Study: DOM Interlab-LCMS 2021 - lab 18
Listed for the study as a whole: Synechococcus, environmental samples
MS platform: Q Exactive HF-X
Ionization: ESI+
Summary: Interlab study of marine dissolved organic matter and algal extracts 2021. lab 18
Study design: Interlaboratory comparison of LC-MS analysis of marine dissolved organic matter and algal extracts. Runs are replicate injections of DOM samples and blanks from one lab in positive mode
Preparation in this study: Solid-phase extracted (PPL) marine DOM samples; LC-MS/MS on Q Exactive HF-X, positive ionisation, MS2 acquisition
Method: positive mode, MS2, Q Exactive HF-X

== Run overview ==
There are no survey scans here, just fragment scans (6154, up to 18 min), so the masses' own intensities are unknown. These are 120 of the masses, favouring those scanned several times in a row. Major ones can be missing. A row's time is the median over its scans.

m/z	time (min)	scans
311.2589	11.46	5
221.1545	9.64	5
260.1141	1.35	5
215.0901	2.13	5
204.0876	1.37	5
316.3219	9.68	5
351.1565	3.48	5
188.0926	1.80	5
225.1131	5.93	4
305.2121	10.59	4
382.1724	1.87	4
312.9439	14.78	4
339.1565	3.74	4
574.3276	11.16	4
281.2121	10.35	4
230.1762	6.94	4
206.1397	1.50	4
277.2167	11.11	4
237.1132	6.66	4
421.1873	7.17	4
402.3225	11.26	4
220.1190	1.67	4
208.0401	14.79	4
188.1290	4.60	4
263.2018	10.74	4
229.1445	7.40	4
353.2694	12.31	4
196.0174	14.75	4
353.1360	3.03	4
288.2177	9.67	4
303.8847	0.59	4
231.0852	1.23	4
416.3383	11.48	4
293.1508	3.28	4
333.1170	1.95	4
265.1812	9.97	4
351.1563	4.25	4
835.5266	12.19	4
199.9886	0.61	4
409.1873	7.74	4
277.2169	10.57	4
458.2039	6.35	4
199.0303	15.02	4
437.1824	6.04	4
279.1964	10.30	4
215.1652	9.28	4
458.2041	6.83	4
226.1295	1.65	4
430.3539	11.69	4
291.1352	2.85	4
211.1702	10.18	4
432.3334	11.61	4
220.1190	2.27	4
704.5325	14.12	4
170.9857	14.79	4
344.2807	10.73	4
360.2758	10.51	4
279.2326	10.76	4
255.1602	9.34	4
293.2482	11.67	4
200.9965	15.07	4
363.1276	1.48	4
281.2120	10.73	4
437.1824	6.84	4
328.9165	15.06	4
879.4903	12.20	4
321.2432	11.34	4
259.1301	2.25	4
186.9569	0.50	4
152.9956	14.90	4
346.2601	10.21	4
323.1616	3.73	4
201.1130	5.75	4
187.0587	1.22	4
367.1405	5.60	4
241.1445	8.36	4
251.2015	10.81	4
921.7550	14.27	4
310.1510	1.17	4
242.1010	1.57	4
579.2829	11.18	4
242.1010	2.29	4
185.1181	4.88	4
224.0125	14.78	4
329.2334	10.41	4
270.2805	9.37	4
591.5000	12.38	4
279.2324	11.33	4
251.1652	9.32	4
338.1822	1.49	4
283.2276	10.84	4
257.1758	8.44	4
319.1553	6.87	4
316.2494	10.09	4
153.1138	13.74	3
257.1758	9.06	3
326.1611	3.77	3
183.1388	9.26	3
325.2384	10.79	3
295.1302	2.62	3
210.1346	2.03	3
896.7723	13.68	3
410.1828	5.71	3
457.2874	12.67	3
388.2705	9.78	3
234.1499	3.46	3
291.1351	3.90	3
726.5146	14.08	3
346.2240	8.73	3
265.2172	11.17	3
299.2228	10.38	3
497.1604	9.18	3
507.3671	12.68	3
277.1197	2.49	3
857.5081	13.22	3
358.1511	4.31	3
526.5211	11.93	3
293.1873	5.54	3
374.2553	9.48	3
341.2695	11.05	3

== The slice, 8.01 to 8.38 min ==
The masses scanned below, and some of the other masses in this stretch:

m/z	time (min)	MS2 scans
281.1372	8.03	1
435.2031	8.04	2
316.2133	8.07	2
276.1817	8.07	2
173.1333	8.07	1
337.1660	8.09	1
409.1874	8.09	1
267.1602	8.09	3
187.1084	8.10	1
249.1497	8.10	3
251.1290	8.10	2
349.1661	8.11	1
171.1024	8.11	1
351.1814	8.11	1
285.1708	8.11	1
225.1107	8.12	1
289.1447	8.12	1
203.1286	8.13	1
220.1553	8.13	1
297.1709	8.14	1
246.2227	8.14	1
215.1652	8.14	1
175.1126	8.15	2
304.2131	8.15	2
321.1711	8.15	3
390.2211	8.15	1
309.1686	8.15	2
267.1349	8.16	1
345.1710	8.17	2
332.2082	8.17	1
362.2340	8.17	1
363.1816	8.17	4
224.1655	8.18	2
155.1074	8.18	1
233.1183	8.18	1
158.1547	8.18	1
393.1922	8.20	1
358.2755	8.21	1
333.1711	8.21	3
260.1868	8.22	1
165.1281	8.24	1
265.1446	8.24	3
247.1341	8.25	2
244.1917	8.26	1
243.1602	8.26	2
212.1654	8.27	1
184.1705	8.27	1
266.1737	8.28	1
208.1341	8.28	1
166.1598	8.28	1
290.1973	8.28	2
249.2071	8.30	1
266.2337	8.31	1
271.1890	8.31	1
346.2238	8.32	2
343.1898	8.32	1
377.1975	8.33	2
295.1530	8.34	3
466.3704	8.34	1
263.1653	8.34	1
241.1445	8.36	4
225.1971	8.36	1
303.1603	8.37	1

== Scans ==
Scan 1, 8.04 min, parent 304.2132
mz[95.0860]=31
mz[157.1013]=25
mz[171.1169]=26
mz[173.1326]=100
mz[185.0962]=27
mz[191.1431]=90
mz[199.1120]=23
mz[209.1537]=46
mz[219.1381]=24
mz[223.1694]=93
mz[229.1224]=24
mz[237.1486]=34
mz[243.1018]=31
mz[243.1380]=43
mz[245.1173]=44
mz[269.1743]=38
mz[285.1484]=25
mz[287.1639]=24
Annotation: Tentative composition C15H30NO5+. (p = 0.57).
Fragment ions: 95.0860 = C7H11+; 157.1013 = C12H13+; 171.1169 = C13H15+; 173.1326 = C13H17+; 191.1431 = C13H19O+; 209.1537 = C13H21O2+; 219.1381 = C14H19O2+; 223.1694 = C14H23O2+; 237.1486 = C14H21O3+; 269.1743 = C15H25O4+ (loss of H2O + NH3)

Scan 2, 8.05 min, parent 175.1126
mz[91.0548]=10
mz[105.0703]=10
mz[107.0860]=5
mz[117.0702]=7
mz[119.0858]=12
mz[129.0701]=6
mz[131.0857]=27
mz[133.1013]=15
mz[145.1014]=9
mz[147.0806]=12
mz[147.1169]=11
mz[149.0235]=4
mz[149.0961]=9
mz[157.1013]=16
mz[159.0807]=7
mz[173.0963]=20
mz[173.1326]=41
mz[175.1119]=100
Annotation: The ion is C12H15O+. (p = 0.99).
Fragment ions: 91.0548 = C7H7+ (loss of C5H8O); 105.0703 = C8H9+ (loss of C4H6O); 107.0860 = C8H11+ (loss of C4H4O); 117.0702 = C9H9+ (loss of C3H6O); 119.0858 = C9H11+ (loss of C3H4O); 129.0701 = C10H9+ (loss of C2H6O); 131.0857 = C10H11+ (loss of C2H4O); 133.1013 = C10H13+ (loss of C2H2O); 145.1014 = C11H13+ (loss of CH2O); 147.0806 = C10H11O+ (loss of C2H4); 147.1169 = C11H15+ (loss of CO); 149.0961 = C10H13O+ (loss of C2H2); 157.1013 = C12H13+ (loss of H2O); 159.0807 = C11H11O+ (loss of CH4); 175.1119 = precursor

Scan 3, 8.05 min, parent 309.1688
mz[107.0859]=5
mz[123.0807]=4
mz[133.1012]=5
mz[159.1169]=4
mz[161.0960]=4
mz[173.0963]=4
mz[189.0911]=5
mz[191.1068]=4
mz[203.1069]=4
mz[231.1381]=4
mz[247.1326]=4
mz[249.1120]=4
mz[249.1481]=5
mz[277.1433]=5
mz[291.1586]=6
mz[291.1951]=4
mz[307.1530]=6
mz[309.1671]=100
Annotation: Likely formula C15H26O5 ([M+Na]+, ion C15H26NaO5+). This scan alone may not settle the call. (p = 0.72).
Fragment ions: 107.0859 = C8H11+; 123.0807 = C8H11O+; 133.1012 = C10H13+; 159.1169 = C12H15+; 161.0960 = C11H13O+; 173.0963 = C12H13O+; 189.0911 = C12H13O2+; 191.1068 = C12H15O2+; 203.1069 = C13H15O2+; 231.1381 = C15H19O2+; 249.1481 = C15H21O3+; 291.1586 = C15H24NaO4+ (loss of H2O); 309.1671 = precursor

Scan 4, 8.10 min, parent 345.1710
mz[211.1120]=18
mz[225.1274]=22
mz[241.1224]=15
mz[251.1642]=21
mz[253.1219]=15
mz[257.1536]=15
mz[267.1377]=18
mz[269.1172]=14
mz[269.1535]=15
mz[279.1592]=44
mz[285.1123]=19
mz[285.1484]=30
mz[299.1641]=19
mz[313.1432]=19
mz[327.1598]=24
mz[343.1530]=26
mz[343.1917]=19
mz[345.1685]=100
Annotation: The ion is C20H25O5+. (p = 1.00).
Fragment ions: 211.1120 = C15H15O+; 225.1274 = C16H17O+; 241.1224 = C16H17O2+; 253.1219 = C17H17O2+ (loss of C3H8O3); 257.1536 = C17H21O2+ (loss of C3H4O3); 267.1377 = C18H19O2+ (loss of C2H6O3); 269.1172 = C17H17O3+ (loss of C3H8O2); 269.1535 = C18H21O2+ (loss of C2H4O3); 279.1592 = C16H23O4+ (loss of C4H2O); 285.1123 = C17H17O4+ (loss of C3H8O); 285.1484 = C18H21O3+ (loss of C2H4O2); 299.1641 = C19H23O3+ (loss of CH2O2); 313.1432 = C19H21O4+ (loss of CH4O); 327.1598 = C20H23O4+ (loss of H2O); 345.1685 = precursor

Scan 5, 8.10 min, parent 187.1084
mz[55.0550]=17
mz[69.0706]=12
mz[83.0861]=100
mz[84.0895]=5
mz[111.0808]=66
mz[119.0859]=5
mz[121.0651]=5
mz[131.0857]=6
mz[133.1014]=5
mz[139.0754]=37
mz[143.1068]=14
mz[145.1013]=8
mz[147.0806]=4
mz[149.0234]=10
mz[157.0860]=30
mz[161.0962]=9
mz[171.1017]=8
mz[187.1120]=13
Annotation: Likely formula C8H14N2O3 ([M+H]+, ion C8H15N2O3+). (p = 0.82).
Fragment ions: 55.0550 = C4H7+; 69.0706 = C5H9+; 83.0861 = C6H11+; 111.0808 = C7H11O+ (loss of CH4N2O2)

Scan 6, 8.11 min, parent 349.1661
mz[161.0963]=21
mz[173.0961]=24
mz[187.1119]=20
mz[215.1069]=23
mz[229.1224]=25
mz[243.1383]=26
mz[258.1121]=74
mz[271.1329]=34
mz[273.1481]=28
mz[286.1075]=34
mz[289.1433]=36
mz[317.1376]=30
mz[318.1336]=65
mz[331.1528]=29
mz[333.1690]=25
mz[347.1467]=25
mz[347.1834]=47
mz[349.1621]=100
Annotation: Neutral losses: C2H4O2 to 289.1433, C6H10O5 to 187.1119. No formula scored well. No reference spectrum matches.

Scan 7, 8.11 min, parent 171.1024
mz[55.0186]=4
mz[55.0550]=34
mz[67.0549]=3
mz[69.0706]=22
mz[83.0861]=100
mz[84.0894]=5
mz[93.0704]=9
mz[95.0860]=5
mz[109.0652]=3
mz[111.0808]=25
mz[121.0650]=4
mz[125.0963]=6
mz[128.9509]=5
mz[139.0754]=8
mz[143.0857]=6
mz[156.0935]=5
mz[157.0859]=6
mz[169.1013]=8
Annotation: The ion is C9H15O3+. (p = 1.00).
Fragment ions: 55.0186 = C3H3O+; 55.0550 = C4H7+; 69.0706 = C5H9+; 83.0861 = C6H11+ (loss of C3H4O3); 93.0704 = C7H9+ (loss of C2H6O3); 95.0860 = C7H11+ (loss of C2H4O3); 111.0808 = C7H11O+ (loss of C2H4O2); 125.0963 = C8H13O+ (loss of CH2O2); 139.0754 = C8H11O2+ (loss of CH4O); 157.0859 = C8H13O3+ (loss of CH2)

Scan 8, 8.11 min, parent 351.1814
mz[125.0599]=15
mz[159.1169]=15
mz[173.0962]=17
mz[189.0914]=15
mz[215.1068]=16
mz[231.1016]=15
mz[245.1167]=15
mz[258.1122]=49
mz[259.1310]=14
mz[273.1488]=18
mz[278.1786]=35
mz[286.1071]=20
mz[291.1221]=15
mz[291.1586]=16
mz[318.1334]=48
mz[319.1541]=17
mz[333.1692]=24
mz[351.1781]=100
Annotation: Neutral losses: H2O to 333.1692, CH4O to 319.1541, C2H4O2 to 291.1586. Low-mass fragments fit 159.1169 C12H15+. No formula scored well. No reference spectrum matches.

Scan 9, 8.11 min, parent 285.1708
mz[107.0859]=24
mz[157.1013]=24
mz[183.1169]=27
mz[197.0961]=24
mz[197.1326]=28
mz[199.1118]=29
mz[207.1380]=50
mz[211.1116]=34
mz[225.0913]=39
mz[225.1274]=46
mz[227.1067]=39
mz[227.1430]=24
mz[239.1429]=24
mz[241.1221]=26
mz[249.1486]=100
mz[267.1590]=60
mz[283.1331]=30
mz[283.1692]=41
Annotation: Tentatively Dihydroartemisinin, CC1CCC2C(C)C(O)OC3OC4(C)CCC1C32OO4 (C15H24O5, [M+H]+). (p = 0.56).
Candidates for C15H24O5 [M+H]+, with the chance of each: 0.56 Dihydroartemisinin, CC1CCC2C(C)C(O)OC3OC4(C)CCC1C32OO4; 0.14 CC1CCC2C(C)C(O)OC3OCC4(C)CC1C32OO4; 0.05 COC1OC2OC3(C)CC4C(C)CCC(C1C)C24OO3; 0.25 other
Fragment ions: 107.0859 = C8H11+; 157.1013 = C12H13+; 183.1169 = C14H15+; 197.0961 = C14H13O+; 199.1118 = C14H15O+; 207.1380 = C13H19O2+ (loss of C2H6O3); 249.1486 = C15H21O3+ (loss of 2 H2O); 267.1590 = C15H23O4+ (loss of H2O)

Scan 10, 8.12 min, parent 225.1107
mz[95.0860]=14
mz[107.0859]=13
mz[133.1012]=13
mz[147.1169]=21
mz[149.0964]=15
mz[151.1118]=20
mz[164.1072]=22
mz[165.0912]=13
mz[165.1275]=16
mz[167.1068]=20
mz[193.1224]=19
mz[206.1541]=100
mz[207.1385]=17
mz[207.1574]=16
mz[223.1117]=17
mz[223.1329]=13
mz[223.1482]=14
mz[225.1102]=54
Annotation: The ion is C10H18NaO4+. Another ion of the same compound would help confirm this.

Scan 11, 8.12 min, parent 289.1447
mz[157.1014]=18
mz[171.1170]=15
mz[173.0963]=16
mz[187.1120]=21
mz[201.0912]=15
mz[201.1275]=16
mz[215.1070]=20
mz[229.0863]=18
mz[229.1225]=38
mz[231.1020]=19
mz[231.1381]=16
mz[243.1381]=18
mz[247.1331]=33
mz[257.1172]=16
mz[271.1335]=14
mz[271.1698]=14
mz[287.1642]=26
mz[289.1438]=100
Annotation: The ion is C17H21O4+. (p = 0.99).
Fragment ions: 157.1014 = C12H13+; 171.1170 = C13H15+; 173.0963 = C12H13O+; 187.1120 = C13H15O+; 201.0912 = C13H13O2+ (loss of C4H8O2); 201.1275 = C14H17O+ (loss of C3H4O3); 215.1070 = C14H15O2+ (loss of C3H6O2); 229.0863 = C14H13O3+ (loss of C3H8O); 229.1225 = C15H17O2+ (loss of C2H4O2); 231.1020 = C14H15O3+ (loss of C3H6O); 231.1381 = C15H19O2+ (loss of C2H2O2); 243.1381 = C16H19O2+ (loss of CH2O2); 247.1331 = C15H19O3+ (loss of C2H2O); 257.1172 = C16H17O3+ (loss of CH4O); 271.1335 = C17H19O3+ (loss of H2O); 289.1438 = precursor

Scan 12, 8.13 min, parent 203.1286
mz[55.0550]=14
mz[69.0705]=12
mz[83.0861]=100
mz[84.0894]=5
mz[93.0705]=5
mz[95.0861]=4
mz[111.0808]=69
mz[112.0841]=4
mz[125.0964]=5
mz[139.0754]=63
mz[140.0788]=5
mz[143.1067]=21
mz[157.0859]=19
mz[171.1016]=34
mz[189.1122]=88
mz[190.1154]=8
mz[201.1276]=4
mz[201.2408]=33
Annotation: Likely formula C10H18O4 ([M+H]+, ion C10H19O4+). (p = 0.96). Class: Fatty Acyls.
Candidates for C10H18O4 [M+H]+, with the chance of each: 0.18 8-ethoxy-8-oxooctanoic acid, CCOC(=O)CCCCCCC(=O)O; 0.13 Dimethyl suberate, COC(=O)CCCCCCC(=O)OC; 0.09 Sebacic acid, O=C(O)CCCCCCCCC(=O)O; 0.08 COC(=O)CCCCCCCC(=O)O; 0.52 other
Fragment ions: 55.0550 = C4H7+; 69.0705 = C5H9+; 83.0861 = C6H11+; 93.0705 = C7H9+; 111.0808 = C7H11O+ (loss of C3H8O3); 125.0964 = C8H13O+ (loss of C2H6O3); 139.0754 = C8H11O2+; 143.1067 = C8H15O2+ (loss of C2H4O2); 157.0859 = C8H13O3+ (loss of C2H6O); 171.1016 = C9H15O3+ (loss of CH4O); 189.1122 = C9H17O4+ (loss of CH2)

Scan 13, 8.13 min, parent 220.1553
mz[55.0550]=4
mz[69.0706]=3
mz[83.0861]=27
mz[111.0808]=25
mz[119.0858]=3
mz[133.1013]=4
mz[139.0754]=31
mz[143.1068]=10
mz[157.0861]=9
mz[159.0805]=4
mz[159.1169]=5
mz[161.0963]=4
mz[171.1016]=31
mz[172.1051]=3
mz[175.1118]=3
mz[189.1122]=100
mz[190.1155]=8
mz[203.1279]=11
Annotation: Comes out with scan 12, and together they fit one molecule, C10H18O4, as [M+H]+ there and [M+NH4]+ here. The ion is then C10H22NO4+.
Candidates for C10H18O4 [M+NH4]+, with the chance of each: 0.43 Dimethyl suberate, COC(=O)CCCCCCC(=O)OC; 0.04 COC(=O)CCCCCCCC(=O)O; 0.03 Sebacic acid, O=C(O)CCCCCCCCC(=O)O; 0.50 other
Fragment ions: 83.0861 = C6H11+; 111.0808 = C7H11O+; 139.0754 = C8H11O2+; 143.1068 = C8H15O2+ (loss of C2H7NO2); 157.0861 = C8H13O3+; 171.1016 = C9H15O3+; 189.1122 = C9H17O4+ (loss of CH5N); 203.1279 = C10H19O4+ (loss of NH3)

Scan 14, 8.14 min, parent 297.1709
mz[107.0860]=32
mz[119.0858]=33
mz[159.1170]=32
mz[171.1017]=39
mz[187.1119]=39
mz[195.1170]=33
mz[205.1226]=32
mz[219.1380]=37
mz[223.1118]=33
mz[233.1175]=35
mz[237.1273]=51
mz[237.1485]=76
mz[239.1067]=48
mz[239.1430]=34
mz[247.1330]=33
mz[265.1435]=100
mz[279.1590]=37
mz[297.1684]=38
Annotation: Likely formula C16H24O5 ([M+H]+, ion C16H25O5+). (p = 0.71).
Fragment ions: 107.0860 = C8H11+; 119.0858 = C9H11+; 159.1170 = C12H15+; 171.1017 = C9H15O3+; 187.1119 = C13H15O+; 195.1170 = C15H15+; 205.1226 = C13H17O2+ (loss of C3H8O3); 219.1380 = C14H19O2+ (loss of C2H6O3); 233.1175 = C14H17O3+; 237.1485 = C14H21O3+ (loss of C2H4O2); 247.1330 = C15H19O3+; 265.1435 = C15H21O4+ (loss of CH4O); 279.1590 = C16H23O4+ (loss of H2O); 297.1684 = precursor

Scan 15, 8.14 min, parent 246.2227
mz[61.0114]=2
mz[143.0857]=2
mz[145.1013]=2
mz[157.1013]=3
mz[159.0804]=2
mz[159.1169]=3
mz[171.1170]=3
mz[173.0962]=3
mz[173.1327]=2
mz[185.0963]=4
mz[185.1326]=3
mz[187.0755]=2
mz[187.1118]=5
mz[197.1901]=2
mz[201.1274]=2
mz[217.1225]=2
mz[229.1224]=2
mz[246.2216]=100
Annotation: Tentative composition C17H28N+.

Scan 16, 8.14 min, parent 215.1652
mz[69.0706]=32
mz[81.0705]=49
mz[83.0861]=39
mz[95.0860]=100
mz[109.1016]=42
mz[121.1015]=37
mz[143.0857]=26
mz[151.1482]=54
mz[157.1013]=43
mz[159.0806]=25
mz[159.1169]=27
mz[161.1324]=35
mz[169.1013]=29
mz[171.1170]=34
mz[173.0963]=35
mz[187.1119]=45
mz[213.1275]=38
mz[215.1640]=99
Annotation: Likely formula C12H22O3 ([M+H]+, ion C12H23O3+). (p = 0.91).
Fragment ions: 69.0706 = C5H9+; 81.0705 = C6H9+; 83.0861 = C6H11+; 95.0860 = C7H11+; 109.1016 = C8H13+; 151.1482 = C11H19+ (loss of CH2O2 + H2O); 161.1324 = C12H17+ (loss of 3 H2O); 215.1640 = precursor

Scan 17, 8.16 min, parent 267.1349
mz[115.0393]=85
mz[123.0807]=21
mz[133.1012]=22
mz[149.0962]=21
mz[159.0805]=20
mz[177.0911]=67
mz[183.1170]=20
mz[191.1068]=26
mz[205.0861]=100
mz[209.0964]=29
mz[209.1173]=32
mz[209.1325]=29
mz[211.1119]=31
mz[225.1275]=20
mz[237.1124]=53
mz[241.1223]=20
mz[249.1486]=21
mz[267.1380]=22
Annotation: Tentative composition C13H19N2O4+. The call may need more than this one scan. (p = 0.67).
Fragment ions: 115.0393 = C5H7O3+; 123.0807 = C8H11O+; 133.1012 = C10H13+; 149.0962 = C10H13O+; 159.0805 = C11H11O+; 177.0911 = C11H13O2+ (loss of C2H6N2O2); 191.1068 = C12H15O2+ (loss of CH4N2O2); 205.0861 = C12H13O3+ (loss of CH6N2O); 209.1173 = C12H17O3+ (loss of CH2N2O)

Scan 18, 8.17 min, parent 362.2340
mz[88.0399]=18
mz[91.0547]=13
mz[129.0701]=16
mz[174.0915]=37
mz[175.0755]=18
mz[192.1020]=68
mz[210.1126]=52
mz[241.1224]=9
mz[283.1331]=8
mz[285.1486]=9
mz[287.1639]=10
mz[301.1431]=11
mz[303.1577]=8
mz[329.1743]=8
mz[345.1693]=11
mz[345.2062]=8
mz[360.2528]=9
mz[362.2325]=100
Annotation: The ion is C21H32NO4+. (p = 0.96).
Fragment ions: 88.0399 = C3H6NO2+; 91.0547 = C7H7+; 129.0701 = C10H9+; 174.0915 = C11H12NO+; 175.0755 = C11H11O2+; 192.1020 = C11H14NO2+; 210.1126 = C11H16NO3+; 285.1486 = C18H21O3+; 287.1639 = C18H23O3+ (loss of C3H9NO); 345.2062 = C21H29O4+ (loss of NH3); 362.2325 = precursor

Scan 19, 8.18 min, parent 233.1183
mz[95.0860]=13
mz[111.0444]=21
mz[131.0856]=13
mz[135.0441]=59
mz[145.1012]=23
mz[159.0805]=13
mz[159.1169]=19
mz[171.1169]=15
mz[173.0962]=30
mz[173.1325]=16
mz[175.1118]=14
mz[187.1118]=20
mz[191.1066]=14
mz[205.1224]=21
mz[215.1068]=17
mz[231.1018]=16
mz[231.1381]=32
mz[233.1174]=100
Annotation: Likely formula C14H16O3 ([M+H]+, ion C14H17O3+). (p = 0.78).
Fragment ions: 95.0860 = C7H11+; 111.0444 = C6H7O2+; 131.0856 = C10H11+; 135.0441 = C8H7O2+ (loss of C6H10O); 145.1012 = C11H13+ (loss of C3H4O3); 159.0805 = C11H11O+ (loss of C3H6O2); 159.1169 = C12H15+ (loss of C2H2O3); 171.1169 = C13H15+ (loss of CH2O3); 173.0962 = C12H13O+ (loss of C2H4O2); 175.1118 = C12H15O+ (loss of C2H2O2); 187.1118 = C13H15O+ (loss of CH2O2); 191.1066 = C12H15O2+ (loss of C2H2O); 205.1224 = C13H17O2+ (loss of CO); 215.1068 = C14H15O2+ (loss of H2O); 233.1174 = precursor

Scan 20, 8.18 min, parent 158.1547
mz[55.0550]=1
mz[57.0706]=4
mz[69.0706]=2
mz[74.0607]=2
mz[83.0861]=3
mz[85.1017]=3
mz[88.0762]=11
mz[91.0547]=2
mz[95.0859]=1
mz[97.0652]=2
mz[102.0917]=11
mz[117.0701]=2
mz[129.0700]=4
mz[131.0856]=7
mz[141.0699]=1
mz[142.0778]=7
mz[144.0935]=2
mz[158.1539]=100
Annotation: Likely formula C9H19NO ([M+H]+, ion C9H20NO+). (p = 0.82).
Candidates for C9H19NO [M+H]+, with the chance of each: 0.20 Nonanamide, CCCCCCCCC(N)=O; 0.06 6-methyloctanamide, CCC(C)CCCCC(N)=O; 0.74 other
Fragment ions: 55.0550 = C4H7+; 57.0706 = C4H9+; 69.0706 = C5H9+ (loss of C4H11NO); 74.0607 = C3H8NO+ (loss of C6H12); 83.0861 = C6H11+ (loss of C3H9NO); 85.1017 = C6H13+ (loss of C3H7NO); 88.0762 = C4H10NO+ (loss of C5H10); 95.0859 = C7H11+; 102.0917 = C5H12NO+ (loss of C4H8); 158.1539 = precursor

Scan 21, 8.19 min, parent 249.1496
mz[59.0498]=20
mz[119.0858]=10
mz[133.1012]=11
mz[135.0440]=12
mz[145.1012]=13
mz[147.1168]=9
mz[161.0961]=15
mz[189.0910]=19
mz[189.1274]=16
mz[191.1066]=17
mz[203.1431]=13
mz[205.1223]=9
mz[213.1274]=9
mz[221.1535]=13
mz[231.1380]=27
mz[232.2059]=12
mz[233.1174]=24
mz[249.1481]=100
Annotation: The ion is C15H21O3+. (p = 1.00).
Fragment ions: 59.0498 = C3H7O+; 119.0858 = C9H11+; 133.1012 = C10H13+; 135.0440 = C8H7O2+; 145.1012 = C11H13+; 147.1168 = C11H15+; 161.0961 = C11H13O+ (loss of C4H8O2); 189.0910 = C12H13O2+ (loss of C3H8O); 189.1274 = C13H17O+ (loss of C2H4O2); 191.1066 = C12H15O2+ (loss of C3H6O); 203.1431 = C14H19O+ (loss of CH2O2); 205.1223 = C13H17O2+ (loss of C2H4O); 213.1274 = C15H17O+ (loss of 2 H2O); 221.1535 = C14H21O2+ (loss of CO); 231.1380 = C15H19O2+ (loss of H2O); 233.1174 = C14H17O3+ (loss of CH4); 249.1481 = precursor

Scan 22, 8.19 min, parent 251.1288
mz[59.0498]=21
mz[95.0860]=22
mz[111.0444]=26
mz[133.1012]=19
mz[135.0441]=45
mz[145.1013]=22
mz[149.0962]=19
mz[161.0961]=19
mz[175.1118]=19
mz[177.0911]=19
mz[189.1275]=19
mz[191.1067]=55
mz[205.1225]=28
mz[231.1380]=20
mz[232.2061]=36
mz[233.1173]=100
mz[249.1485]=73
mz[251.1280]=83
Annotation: The ion is C14H19O4+. (p = 0.99).
Fragment ions: 59.0498 = C3H7O+; 95.0860 = C7H11+; 111.0444 = C6H7O2+; 133.1012 = C10H13+; 135.0441 = C8H7O2+; 145.1013 = C11H13+; 149.0962 = C10H13O+; 161.0961 = C11H13O+ (loss of C3H6O3); 175.1118 = C12H15O+ (loss of C2H4O3); 177.0911 = C11H13O2+ (loss of C3H6O2); 189.1275 = C13H17O+ (loss of CH2O3); 191.1067 = C12H15O2+ (loss of C2H4O2); 205.1225 = C13H17O2+ (loss of CH2O2); 233.1173 = C14H17O3+ (loss of H2O); 251.1280 = precursor

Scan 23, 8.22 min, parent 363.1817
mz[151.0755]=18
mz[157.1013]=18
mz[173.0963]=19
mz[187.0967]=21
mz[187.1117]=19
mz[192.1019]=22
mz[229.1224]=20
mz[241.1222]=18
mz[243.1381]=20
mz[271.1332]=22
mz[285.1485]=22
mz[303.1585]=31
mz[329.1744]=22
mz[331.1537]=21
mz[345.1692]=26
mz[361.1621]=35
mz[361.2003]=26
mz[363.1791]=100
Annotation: Likely formula C20H26O6 ([M+H]+, ion C20H27O6+). (p = 0.88).
Fragment ions: 151.0755 = C9H11O2+; 157.1013 = C12H13+; 173.0963 = C12H13O+; 187.0967 = C9H15O4+; 187.1117 = C13H15O+; 229.1224 = C15H17O2+; 241.1222 = C16H17O2+; 243.1381 = C16H19O2+; 271.1332 = C17H19O3+ (loss of C3H8O3); 285.1485 = C18H21O3+ (loss of C2H6O3); 303.1585 = C18H23O4+ (loss of C2H4O2); 331.1537 = C19H23O5+ (loss of CH4O); 345.1692 = C20H25O5+ (loss of H2O); 363.1791 = precursor

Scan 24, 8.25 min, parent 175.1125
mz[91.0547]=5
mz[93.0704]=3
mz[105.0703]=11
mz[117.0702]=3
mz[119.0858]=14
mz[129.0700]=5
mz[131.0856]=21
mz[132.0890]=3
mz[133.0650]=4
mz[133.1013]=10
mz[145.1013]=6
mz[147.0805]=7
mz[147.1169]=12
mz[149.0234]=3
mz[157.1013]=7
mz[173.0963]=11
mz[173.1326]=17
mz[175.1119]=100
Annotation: The ion is C12H15O+. (p = 0.99).
Fragment ions: 91.0547 = C7H7+ (loss of C5H8O); 93.0704 = C7H9+ (loss of C5H6O); 105.0703 = C8H9+ (loss of C4H6O); 117.0702 = C9H9+ (loss of C3H6O); 119.0858 = C9H11+ (loss of C3H4O); 129.0700 = C10H9+ (loss of C2H6O); 131.0856 = C10H11+ (loss of C2H4O); 133.0650 = C9H9O+ (loss of C3H6); 133.1013 = C10H13+ (loss of C2H2O); 145.1013 = C11H13+ (loss of CH2O); 147.0805 = C10H11O+ (loss of C2H4); 147.1169 = C11H15+ (loss of CO); 157.1013 = C12H13+ (loss of H2O); 175.1119 = precursor

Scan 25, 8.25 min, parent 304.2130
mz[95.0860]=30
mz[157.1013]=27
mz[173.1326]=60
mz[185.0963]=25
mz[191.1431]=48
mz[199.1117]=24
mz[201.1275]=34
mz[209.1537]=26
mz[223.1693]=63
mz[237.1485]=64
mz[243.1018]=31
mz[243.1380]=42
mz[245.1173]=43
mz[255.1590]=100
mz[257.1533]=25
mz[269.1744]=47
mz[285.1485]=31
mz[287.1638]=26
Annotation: Elutes with scan 3, and the two masses fit one molecule, C15H26O5, as [M+Na]+ there and [M+NH4]+ here. The ion is then C15H30NO5+.
Fragment ions: 95.0860 = C7H11+; 157.1013 = C12H13+; 173.1326 = C13H17+; 191.1431 = C13H19O+; 201.1275 = C14H17O+; 209.1537 = C13H21O2+; 223.1693 = C14H23O2+; 237.1485 = C14H21O3+; 255.1590 = C14H23O4+; 269.1744 = C15H25O4+ (loss of H2O + NH3)

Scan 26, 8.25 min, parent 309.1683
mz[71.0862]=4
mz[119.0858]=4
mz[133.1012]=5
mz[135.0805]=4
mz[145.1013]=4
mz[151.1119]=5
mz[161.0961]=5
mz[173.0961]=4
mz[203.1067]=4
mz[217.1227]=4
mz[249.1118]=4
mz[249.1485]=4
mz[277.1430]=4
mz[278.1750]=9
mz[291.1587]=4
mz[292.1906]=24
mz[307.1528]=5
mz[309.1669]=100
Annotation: Likely formula C15H26O5 ([M+Na]+, ion C15H26NaO5+). (p = 0.87).
Fragment ions: 71.0862 = C5H11+; 119.0858 = C9H11+; 133.1012 = C10H13+; 135.0805 = C9H11O+; 145.1013 = C11H13+; 151.1119 = C10H15O+; 161.0961 = C11H13O+; 173.0961 = C12H13O+; 203.1067 = C13H15O2+; 217.1227 = C14H17O2+; 249.1485 = C15H21O3+; 277.1430 = C14H22NaO4+ (loss of CH4O); 291.1587 = C15H24NaO4+ (loss of H2O); 309.1669 = precursor

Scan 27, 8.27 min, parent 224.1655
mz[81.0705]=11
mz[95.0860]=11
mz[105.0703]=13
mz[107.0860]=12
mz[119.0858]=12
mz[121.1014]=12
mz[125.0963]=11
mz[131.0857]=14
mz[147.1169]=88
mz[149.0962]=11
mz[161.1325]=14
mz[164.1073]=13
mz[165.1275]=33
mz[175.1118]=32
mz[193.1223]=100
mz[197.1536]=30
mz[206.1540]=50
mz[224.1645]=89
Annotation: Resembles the [M+H]+ spectrum of Methyl jasmonate (CCC=CCC1C(=O)CCC1CC(=O)OC, m/z 225.1485); the precursor differs by +HN -O. (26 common, 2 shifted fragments) That gives C13H21NO2 ([M+H]+). The link is tentative.
Fragment ions: 81.0705 = C6H9+; 95.0860 = C7H11+; 105.0703 = C8H9+; 107.0860 = C8H11+; 119.0858 = C9H11+; 131.0857 = C10H11+; 147.1169 = C11H15+ (loss of C2H7NO2); 149.0962 = C10H13O+ (loss of C3H9NO); 161.1325 = C12H17+ (loss of CH5NO2); 164.1073 = C10H14NO+ (loss of C3H8O); 165.1275 = C11H17O+ (loss of C2H5NO); 175.1118 = C12H15O+; 193.1223 = C12H17O2+ (loss of CH5N); 206.1540 = C13H20NO+ (loss of H2O); 224.1645 = precursor

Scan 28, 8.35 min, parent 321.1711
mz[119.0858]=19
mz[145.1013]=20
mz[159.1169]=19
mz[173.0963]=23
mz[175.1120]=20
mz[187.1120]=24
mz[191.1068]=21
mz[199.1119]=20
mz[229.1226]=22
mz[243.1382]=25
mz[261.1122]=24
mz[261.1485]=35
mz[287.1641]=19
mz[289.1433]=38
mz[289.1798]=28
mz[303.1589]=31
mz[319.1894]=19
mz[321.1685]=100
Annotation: Likely formula C18H24O5 ([M+H]+, ion C18H25O5+). (p = 0.91).
Fragment ions: 119.0858 = C9H11+; 145.1013 = C11H13+; 159.1169 = C12H15+; 173.0963 = C12H13O+; 175.1120 = C12H15O+; 187.1120 = C13H15O+; 191.1068 = C12H15O2+; 199.1119 = C14H15O+; 229.1226 = C15H17O2+ (loss of C3H8O3); 243.1382 = C16H19O2+ (loss of C2H6O3); 261.1122 = C15H17O4+ (loss of C3H8O); 261.1485 = C16H21O3+ (loss of C2H4O2); 289.1433 = C17H21O4+ (loss of CH4O); 303.1589 = C18H23O4+ (loss of H2O); 321.1685 = precursor

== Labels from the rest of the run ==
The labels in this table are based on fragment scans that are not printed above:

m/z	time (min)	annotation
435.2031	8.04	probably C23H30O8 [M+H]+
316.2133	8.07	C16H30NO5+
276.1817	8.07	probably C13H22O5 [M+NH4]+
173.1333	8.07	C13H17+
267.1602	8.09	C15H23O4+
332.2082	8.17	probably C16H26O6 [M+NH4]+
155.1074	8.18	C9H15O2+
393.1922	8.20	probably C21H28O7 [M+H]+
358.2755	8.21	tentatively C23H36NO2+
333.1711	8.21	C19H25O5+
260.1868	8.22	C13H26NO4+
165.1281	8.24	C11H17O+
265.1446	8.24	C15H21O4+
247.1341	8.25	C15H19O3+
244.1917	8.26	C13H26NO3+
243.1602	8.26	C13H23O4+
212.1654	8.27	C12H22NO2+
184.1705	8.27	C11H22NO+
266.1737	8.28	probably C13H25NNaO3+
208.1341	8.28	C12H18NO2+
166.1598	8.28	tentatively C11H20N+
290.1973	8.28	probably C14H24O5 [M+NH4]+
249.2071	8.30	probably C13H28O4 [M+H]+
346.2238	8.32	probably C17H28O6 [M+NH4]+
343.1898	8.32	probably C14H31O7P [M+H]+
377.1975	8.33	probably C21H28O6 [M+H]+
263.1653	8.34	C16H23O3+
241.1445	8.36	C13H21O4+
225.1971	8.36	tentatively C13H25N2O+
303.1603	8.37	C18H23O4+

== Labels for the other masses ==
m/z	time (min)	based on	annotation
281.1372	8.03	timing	probably [M+Na]+ of the molecule that gives 276.1817 (C13H22O5)
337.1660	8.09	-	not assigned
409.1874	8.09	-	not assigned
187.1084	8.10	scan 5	probably C8H14N2O3 [M+H]+
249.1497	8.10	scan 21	C15H21O3+
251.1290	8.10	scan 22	C14H19O4+
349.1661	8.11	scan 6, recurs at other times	not assigned (perhaps background, or a peak's tail)
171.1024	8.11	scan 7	C9H15O3+
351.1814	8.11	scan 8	not assigned
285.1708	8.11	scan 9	tentatively Dihydroartemisinin, C15H24O5 [M+H]+
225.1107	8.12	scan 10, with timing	probably [M+Na]+ of the molecule that gives 203.1286 (C10H18O4)
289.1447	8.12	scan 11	C17H21O4+
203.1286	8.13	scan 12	probably C10H18O4 [M+H]+
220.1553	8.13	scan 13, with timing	probably [M+NH4]+ of the molecule that gives 203.1286 (C10H18O4)
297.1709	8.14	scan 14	probably C16H24O5 [M+H]+
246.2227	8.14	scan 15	tentatively C17H28N+
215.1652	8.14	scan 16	probably C12H22O3 [M+H]+
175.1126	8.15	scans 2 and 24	C12H15O+
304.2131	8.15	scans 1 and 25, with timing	probably [M+NH4]+ of the molecule that gives 309.1686 (C15H26O5)
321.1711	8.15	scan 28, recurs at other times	probably C18H24O5 [M+H]+ (perhaps background, or a peak's tail)
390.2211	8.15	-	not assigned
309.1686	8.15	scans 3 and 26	probably C15H26O5 [M+Na]+
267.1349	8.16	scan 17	tentatively C13H19N2O4+
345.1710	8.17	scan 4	C20H25O5+
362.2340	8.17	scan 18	C21H32NO4+
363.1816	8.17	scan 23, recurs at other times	probably C20H26O6 [M+H]+ (perhaps background, or a peak's tail)
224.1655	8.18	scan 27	probably C13H21NO2 [M+H]+
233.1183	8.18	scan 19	probably C14H16O3 [M+H]+
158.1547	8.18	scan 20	probably C9H19NO [M+H]+
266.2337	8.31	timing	probably [M+NH4]+ of the molecule that gives 249.2071 (C13H28O4)
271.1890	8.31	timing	probably [M+Na]+ of the molecule that gives 249.2071 (C13H28O4)
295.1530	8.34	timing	probably [M+Na]+ of the molecule that gives 290.1973 (C14H24O5)
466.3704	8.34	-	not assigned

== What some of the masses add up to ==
- At 8.07 min, 2 masses probably come from one molecule, C13H22O5: 276.1817 [M+NH4]+ and 281.1372 [M+Na]+.
- At 8.13 min, 3 masses probably come from one molecule, C10H18O4: 203.1286 [M+H]+, 225.1107 [M+Na]+ and 220.1553 [M+NH4]+.
- At 8.15 min, 2 masses probably come from one molecule, C15H26O5: 309.1686 [M+Na]+ and 304.2131 [M+NH4]+.
- At 8.28 min, 2 masses probably come from one molecule, C14H24O5: 290.1973 [M+NH4]+ and 295.1530 [M+Na]+.
- At 8.30 min, 3 masses probably come from one molecule, C13H28O4: 249.2071 [M+H]+, 271.1890 [M+Na]+ and 266.2337 [M+NH4]+.